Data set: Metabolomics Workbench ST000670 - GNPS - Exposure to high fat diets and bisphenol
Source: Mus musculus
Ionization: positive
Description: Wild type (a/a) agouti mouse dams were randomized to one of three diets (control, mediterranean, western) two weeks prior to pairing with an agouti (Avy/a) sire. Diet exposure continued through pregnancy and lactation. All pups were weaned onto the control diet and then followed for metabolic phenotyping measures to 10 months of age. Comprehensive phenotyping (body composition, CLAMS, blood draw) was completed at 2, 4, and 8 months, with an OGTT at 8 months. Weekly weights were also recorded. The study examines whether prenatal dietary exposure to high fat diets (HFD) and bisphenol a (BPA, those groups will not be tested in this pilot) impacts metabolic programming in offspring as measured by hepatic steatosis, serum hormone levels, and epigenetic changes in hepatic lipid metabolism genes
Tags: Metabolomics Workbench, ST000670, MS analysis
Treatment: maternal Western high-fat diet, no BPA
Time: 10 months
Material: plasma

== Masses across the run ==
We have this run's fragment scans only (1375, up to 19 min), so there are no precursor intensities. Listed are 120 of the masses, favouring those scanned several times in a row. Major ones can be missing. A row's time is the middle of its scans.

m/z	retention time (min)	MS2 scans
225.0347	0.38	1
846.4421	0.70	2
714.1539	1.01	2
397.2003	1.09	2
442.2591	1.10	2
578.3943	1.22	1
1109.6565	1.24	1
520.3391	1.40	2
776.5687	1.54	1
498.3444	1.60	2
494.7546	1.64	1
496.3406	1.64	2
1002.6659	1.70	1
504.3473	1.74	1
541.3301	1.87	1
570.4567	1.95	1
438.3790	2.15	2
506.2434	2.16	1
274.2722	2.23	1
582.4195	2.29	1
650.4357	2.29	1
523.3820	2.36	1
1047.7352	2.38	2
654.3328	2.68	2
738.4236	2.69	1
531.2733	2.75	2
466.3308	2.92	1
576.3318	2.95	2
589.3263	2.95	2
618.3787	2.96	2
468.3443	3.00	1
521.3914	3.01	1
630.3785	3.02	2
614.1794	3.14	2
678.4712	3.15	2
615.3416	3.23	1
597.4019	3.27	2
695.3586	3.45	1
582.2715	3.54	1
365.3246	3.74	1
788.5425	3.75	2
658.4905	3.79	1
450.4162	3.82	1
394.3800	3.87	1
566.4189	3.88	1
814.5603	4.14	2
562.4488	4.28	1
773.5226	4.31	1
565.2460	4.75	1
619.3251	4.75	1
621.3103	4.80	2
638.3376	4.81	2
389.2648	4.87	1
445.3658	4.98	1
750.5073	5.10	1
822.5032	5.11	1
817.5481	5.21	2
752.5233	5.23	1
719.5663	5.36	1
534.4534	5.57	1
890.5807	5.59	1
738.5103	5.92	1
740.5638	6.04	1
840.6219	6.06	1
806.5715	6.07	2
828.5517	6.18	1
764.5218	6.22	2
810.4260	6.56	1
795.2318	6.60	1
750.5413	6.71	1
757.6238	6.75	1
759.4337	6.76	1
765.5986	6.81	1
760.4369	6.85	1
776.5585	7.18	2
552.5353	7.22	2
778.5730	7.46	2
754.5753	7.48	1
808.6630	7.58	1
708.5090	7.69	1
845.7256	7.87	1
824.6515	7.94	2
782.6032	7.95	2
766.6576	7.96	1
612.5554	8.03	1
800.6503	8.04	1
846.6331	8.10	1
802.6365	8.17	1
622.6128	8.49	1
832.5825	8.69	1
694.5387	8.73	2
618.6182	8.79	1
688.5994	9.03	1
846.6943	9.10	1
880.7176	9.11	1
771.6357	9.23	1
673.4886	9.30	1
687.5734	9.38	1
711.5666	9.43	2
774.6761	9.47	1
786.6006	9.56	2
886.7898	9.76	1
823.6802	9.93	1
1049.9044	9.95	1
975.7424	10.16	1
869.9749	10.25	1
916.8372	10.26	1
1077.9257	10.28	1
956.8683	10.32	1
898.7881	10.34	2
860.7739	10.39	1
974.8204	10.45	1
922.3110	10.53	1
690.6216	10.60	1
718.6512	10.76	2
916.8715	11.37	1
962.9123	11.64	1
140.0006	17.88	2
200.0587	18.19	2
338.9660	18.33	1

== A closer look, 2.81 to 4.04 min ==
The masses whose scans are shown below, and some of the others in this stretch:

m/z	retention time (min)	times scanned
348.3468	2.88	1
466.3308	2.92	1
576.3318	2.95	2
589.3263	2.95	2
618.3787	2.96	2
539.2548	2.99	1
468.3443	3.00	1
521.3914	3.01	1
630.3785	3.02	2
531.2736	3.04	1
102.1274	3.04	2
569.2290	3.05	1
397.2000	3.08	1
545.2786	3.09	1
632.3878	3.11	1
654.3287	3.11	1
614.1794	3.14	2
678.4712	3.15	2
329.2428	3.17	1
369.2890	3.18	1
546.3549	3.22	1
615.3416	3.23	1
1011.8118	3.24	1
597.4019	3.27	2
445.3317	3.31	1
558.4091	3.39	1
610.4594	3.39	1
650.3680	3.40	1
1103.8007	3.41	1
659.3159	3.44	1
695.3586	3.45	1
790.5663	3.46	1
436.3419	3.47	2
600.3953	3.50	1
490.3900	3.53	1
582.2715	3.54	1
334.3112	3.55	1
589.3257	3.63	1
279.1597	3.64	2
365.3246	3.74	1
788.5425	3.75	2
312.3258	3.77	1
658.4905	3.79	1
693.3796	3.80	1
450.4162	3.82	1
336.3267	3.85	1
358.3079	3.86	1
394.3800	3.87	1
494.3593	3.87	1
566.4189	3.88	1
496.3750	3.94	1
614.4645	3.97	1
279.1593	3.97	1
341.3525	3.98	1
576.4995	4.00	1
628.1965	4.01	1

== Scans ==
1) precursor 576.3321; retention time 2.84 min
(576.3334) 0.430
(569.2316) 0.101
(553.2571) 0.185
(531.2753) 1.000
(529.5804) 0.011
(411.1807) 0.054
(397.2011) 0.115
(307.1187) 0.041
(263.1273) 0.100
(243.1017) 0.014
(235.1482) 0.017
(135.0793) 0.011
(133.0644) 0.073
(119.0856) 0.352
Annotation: Candidate ion formulas, none certain: C35H46NO6+, score 0.13; C28H51NO9P+, score 0.08. Neutral losses: C2H7N to 531.2753. By mass alone: 119.0856 C9H11+.

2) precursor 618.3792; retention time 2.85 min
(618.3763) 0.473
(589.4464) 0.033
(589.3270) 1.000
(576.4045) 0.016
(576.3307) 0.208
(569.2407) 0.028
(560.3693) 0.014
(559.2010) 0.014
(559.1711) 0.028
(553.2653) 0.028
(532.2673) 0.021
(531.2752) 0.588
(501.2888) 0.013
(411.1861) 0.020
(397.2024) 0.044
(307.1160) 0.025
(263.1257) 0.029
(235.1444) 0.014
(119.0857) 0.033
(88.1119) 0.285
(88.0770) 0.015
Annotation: Neutral losses: C3H6 to 576.3307. By mass alone: 88.1119 C5H14N+.

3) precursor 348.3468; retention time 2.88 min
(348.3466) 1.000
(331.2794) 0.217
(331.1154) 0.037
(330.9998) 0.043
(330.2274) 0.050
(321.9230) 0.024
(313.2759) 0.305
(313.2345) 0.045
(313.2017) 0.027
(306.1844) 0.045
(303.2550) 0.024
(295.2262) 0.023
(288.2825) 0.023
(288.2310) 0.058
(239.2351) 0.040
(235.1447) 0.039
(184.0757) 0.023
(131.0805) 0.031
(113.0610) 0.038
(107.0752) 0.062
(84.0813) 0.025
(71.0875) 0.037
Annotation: By mass alone: 131.0805 C5H11N2O2+, 84.0813 C5H10N+.

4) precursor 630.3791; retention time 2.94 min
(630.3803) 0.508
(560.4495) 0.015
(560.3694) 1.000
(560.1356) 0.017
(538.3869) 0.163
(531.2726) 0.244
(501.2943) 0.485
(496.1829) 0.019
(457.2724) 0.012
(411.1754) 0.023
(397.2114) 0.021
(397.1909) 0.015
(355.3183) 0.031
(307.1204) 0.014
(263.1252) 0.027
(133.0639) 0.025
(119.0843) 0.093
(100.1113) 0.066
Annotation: Candidate ion formulas, none certain: C32H57NO9P+, score 0.14. By mass alone: 100.1113 C6H14N+.

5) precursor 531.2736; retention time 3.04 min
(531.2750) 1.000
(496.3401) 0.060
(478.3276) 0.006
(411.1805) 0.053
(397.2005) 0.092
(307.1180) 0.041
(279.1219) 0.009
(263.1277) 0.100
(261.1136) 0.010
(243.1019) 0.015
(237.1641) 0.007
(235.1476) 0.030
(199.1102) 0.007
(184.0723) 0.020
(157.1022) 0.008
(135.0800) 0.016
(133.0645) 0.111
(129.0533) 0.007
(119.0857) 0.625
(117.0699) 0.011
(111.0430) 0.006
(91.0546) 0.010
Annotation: Tentative composition C33H39O6+. Another ion of the same compound would help confirm this. Estimated probability 0.85.

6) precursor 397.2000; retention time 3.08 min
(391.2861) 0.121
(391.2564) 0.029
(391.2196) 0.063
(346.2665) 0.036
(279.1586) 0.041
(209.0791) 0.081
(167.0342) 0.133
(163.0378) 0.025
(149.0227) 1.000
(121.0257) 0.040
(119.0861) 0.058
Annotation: Tentative composition C24H29O5+. Estimated probability 0.60.

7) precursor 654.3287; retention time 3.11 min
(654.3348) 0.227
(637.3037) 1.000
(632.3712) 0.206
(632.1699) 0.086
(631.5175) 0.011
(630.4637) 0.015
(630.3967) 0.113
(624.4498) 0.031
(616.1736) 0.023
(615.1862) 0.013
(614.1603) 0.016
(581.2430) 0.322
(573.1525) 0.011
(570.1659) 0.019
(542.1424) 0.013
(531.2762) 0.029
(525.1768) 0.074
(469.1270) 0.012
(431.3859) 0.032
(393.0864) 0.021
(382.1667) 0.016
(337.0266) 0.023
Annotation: [M+NH4]+ of C33H50O8P2; best candidate, uncertain: CC(C)(C)c1ccc(OP2(=O)OCC3(CO2)COP(=O)(Oc2ccc(C(C)(C)C)cc2C(C)(C)C)OC3)c(C(C)(C)C)c1. A better scan would help confirm this. Estimated probability 0.58.
Structure candidates for C33H50O8P2 [M+NH4]+, most likely first: CC(C)(C)c1ccc(OP2(=O)OCC3(CO2)COP(=O)(Oc2ccc(C(C)(C)C)cc2C(C)(C)C)OC3)c(C(C)(C)C)c1 58%; not listed 42%

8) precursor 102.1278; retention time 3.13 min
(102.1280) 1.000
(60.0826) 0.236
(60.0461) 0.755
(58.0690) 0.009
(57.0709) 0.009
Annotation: Tentative composition C6H16N+.

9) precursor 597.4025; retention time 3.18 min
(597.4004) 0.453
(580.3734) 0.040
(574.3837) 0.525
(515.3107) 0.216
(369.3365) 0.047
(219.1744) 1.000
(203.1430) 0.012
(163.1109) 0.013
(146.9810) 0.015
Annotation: Assigned ions: 369.3365 C23H45O3+, 219.1744 C15H23O+. Tentative composition C34H53N4O5+. Estimated probability 0.59.
Structure candidates for C34H49N3O5 [M+NH4]+, most likely first: Cn1c(=O)n(Cc2cc(C(C)(C)C)c(O)c(C(C)(C)C)c2)c(=O)n(Cc2cc(C(C)(C)C)c(O)c(C(C)(C)C)c2)c1=O 50%; not listed 50%

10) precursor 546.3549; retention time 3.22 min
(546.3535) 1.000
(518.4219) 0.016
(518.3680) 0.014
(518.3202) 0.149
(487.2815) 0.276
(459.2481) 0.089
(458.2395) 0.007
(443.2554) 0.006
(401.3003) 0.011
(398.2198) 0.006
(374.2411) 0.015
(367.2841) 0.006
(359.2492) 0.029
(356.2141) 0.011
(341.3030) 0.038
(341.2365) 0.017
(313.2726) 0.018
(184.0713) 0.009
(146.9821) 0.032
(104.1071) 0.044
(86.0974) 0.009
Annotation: Assigned ions: 518.3202 C24H50NNaO7P+, 487.2815 C23H45NaO7P+. C26H54NNaO7P+; most likely C26H54NO7P as [M+Na]+. No structure assigned. Estimated probability 0.97.

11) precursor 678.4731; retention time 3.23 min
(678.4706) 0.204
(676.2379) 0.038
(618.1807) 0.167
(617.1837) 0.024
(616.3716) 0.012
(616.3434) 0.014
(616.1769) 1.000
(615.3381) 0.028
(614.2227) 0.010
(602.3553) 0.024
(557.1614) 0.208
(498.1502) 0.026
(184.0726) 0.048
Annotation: Tentative composition C35H69NO9P+. A better scan would help confirm this. Some main peaks are unassigned, so the spectrum may be mixed.

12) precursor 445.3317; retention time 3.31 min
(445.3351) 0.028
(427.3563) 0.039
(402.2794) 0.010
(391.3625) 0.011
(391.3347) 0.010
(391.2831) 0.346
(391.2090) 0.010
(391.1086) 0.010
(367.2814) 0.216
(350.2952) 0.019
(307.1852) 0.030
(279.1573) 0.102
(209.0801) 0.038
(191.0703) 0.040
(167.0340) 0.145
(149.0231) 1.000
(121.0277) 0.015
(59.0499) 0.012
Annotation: Fragments: 391.2831 C24H39O4+, 367.2814 C22H39O4+, 167.0340 C8H7O4+, 149.0231 C8H5O3+. Tentative composition C28H45O4+. Estimated probability 0.55.

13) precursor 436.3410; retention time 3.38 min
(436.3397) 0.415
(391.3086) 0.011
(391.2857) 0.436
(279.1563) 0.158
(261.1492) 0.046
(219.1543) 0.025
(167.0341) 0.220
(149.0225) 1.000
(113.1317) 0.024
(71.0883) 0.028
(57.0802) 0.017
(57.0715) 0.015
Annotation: C26H46NO4+; most likely C26H42O4 as [M+NH4]+. No structure assigned. A better scan would help confirm this. Estimated probability 0.88.

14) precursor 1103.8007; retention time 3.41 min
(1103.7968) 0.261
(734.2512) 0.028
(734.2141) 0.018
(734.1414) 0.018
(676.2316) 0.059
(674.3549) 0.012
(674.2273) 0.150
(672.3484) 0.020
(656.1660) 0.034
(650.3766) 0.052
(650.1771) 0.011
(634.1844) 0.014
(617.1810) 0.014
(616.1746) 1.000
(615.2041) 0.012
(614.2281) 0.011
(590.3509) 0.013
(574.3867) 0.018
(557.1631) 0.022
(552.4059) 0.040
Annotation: Tentative composition C56H117N2O14P2+. Another ion of the same compound would help confirm this. Some main peaks are unassigned, so the spectrum may be mixed.

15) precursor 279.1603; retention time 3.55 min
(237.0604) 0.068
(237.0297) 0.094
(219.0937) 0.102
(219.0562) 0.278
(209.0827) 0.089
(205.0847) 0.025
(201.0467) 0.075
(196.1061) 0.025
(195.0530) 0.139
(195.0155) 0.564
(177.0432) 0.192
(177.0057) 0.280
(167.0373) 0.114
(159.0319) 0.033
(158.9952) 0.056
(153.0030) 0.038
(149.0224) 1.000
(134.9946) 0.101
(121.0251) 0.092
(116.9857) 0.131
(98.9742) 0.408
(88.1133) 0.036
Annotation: C16H23O4+; most likely C16H22O4 as [M+H]+. No structure assigned. Some main peaks are unassigned, so the spectrum may be mixed.

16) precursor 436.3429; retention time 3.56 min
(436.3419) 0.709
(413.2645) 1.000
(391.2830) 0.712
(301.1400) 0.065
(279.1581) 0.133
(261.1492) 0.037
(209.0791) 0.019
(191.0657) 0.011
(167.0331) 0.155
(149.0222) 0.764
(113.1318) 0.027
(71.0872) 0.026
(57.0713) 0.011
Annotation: C26H46NO4+; most likely C26H42O4 as [M+NH4]+. No structure assigned. A better scan would help confirm this. Estimated probability 0.88.

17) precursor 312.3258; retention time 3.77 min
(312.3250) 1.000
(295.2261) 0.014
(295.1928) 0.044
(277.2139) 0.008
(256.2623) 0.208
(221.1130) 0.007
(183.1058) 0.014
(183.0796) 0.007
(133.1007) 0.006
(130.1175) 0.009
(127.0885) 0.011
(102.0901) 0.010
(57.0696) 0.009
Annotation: Assigned product ions: 256.2623 C16H34NO+, 102.0901 C5H12NO+, 57.0696 C4H9+. C20H42NO+; most likely C20H41NO as [M+H]+. No structure assigned. Estimated probability 0.93.

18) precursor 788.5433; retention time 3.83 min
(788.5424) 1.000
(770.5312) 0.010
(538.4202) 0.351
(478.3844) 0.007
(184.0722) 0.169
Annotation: Assigned ions: 538.4202 C28H61NO6P+, 184.0722 C5H15NO4P+. Tentative composition C42H79NO10P+. Estimated probability 0.76.

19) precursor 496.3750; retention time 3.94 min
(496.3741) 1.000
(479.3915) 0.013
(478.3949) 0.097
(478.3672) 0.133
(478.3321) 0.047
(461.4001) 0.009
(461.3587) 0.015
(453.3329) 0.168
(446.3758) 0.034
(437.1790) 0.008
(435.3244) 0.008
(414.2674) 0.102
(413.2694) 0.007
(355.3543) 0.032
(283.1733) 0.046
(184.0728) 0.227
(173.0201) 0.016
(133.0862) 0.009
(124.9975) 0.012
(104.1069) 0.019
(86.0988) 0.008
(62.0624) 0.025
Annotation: Assigned product ions: 478.3672 C25H53NO5P+, 453.3329 C23H50O6P+, 355.3543 C23H47O2+, 184.0728 C5H15NO4P+. The ion is C25H55NO6P+. Estimated probability 0.93.

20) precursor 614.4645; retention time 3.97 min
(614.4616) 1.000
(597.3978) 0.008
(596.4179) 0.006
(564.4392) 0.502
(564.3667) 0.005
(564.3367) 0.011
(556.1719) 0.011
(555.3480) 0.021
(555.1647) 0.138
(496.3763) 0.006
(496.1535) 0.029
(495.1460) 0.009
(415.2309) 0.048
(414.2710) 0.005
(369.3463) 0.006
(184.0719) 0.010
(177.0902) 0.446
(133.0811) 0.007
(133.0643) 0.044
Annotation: Candidate ion formulas, none certain: C34H64NO8+, score 0.21.

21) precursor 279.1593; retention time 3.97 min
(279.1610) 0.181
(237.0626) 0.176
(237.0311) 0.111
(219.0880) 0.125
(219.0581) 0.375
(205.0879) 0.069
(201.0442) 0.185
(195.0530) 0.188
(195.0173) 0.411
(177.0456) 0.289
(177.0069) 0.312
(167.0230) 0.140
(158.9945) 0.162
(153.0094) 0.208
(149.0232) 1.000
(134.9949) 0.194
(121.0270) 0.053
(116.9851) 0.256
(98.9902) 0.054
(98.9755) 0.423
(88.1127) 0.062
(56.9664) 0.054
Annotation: Fragment formulas: 149.0232 C8H5O3+, 121.0270 C7H5O2+. C16H23O4+; most likely C16H22O4 as [M+H]+. No structure assigned. Some main peaks are unassigned, so the spectrum may be mixed.

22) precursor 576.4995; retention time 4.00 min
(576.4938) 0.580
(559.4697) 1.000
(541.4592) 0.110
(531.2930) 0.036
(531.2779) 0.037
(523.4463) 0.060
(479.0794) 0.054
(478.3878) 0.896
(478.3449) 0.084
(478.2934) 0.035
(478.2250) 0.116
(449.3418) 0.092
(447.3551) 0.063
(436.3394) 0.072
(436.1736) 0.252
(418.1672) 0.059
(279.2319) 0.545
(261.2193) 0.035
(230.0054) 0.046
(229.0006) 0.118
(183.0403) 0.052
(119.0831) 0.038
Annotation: The ion is C36H66NO4+. A better scan would help confirm this. Estimated probability 0.97.

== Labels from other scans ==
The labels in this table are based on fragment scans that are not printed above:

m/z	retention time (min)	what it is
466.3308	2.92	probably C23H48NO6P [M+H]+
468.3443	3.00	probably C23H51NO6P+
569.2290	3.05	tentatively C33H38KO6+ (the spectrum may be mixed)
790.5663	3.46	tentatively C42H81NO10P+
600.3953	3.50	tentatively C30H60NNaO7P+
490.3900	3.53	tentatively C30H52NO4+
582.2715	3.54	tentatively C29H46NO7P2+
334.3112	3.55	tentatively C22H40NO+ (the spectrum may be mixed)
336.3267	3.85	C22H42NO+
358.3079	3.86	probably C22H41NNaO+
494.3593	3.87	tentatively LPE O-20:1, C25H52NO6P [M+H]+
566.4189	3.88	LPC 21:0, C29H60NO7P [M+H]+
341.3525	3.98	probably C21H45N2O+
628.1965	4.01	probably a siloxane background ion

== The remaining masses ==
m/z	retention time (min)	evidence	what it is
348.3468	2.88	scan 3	unassigned
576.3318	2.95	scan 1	unassigned
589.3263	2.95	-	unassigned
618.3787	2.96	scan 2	unassigned
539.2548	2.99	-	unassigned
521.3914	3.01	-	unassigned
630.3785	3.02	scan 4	unassigned
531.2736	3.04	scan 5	tentatively C33H39O6+
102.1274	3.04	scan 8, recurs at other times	tentatively C6H16N+ (perhaps background, or a peak's tail)
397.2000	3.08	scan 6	tentatively C24H29O5+
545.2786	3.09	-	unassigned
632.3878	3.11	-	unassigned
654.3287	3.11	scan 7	tentatively CC(C)(C)c1ccc(OP2(=O)OCC3(CO2)COP(=O)(Oc2ccc(C(C)(C)C)cc2C(C)(C)C)OC3)c(C(C)(C)C)c1, C33H50O8P2 [M+NH4]+, usually a lab contaminant
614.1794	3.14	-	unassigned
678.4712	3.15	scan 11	tentatively C35H69NO9P+ (the spectrum may be mixed)
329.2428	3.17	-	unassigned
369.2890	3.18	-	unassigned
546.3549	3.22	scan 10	probably C26H54NO7P [M+Na]+
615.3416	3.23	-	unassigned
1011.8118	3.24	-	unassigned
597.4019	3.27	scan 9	tentatively C34H53N4O5+
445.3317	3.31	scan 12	tentatively C28H45O4+
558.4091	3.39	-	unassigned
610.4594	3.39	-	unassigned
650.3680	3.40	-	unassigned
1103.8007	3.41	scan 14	tentatively C56H117N2O14P2+ (the spectrum may be mixed)
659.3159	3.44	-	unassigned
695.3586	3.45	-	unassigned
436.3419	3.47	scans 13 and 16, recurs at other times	probably C26H42O4 [M+NH4]+ (perhaps background, or a peak's tail)
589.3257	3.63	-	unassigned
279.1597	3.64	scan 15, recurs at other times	probably C16H22O4 [M+H]+ (the spectrum may be mixed) (perhaps background, or a peak's tail)
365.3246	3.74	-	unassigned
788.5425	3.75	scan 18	tentatively C42H79NO10P+
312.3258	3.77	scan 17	probably C20H41NO [M+H]+
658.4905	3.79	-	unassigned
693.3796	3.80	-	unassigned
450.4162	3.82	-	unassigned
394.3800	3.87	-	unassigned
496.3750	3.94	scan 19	C25H55NO6P+
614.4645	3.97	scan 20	unassigned
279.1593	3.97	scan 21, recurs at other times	probably C16H22O4 [M+H]+ (the spectrum may be mixed) (perhaps background, or a peak's tail)
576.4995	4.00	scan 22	probably C36H66NO4+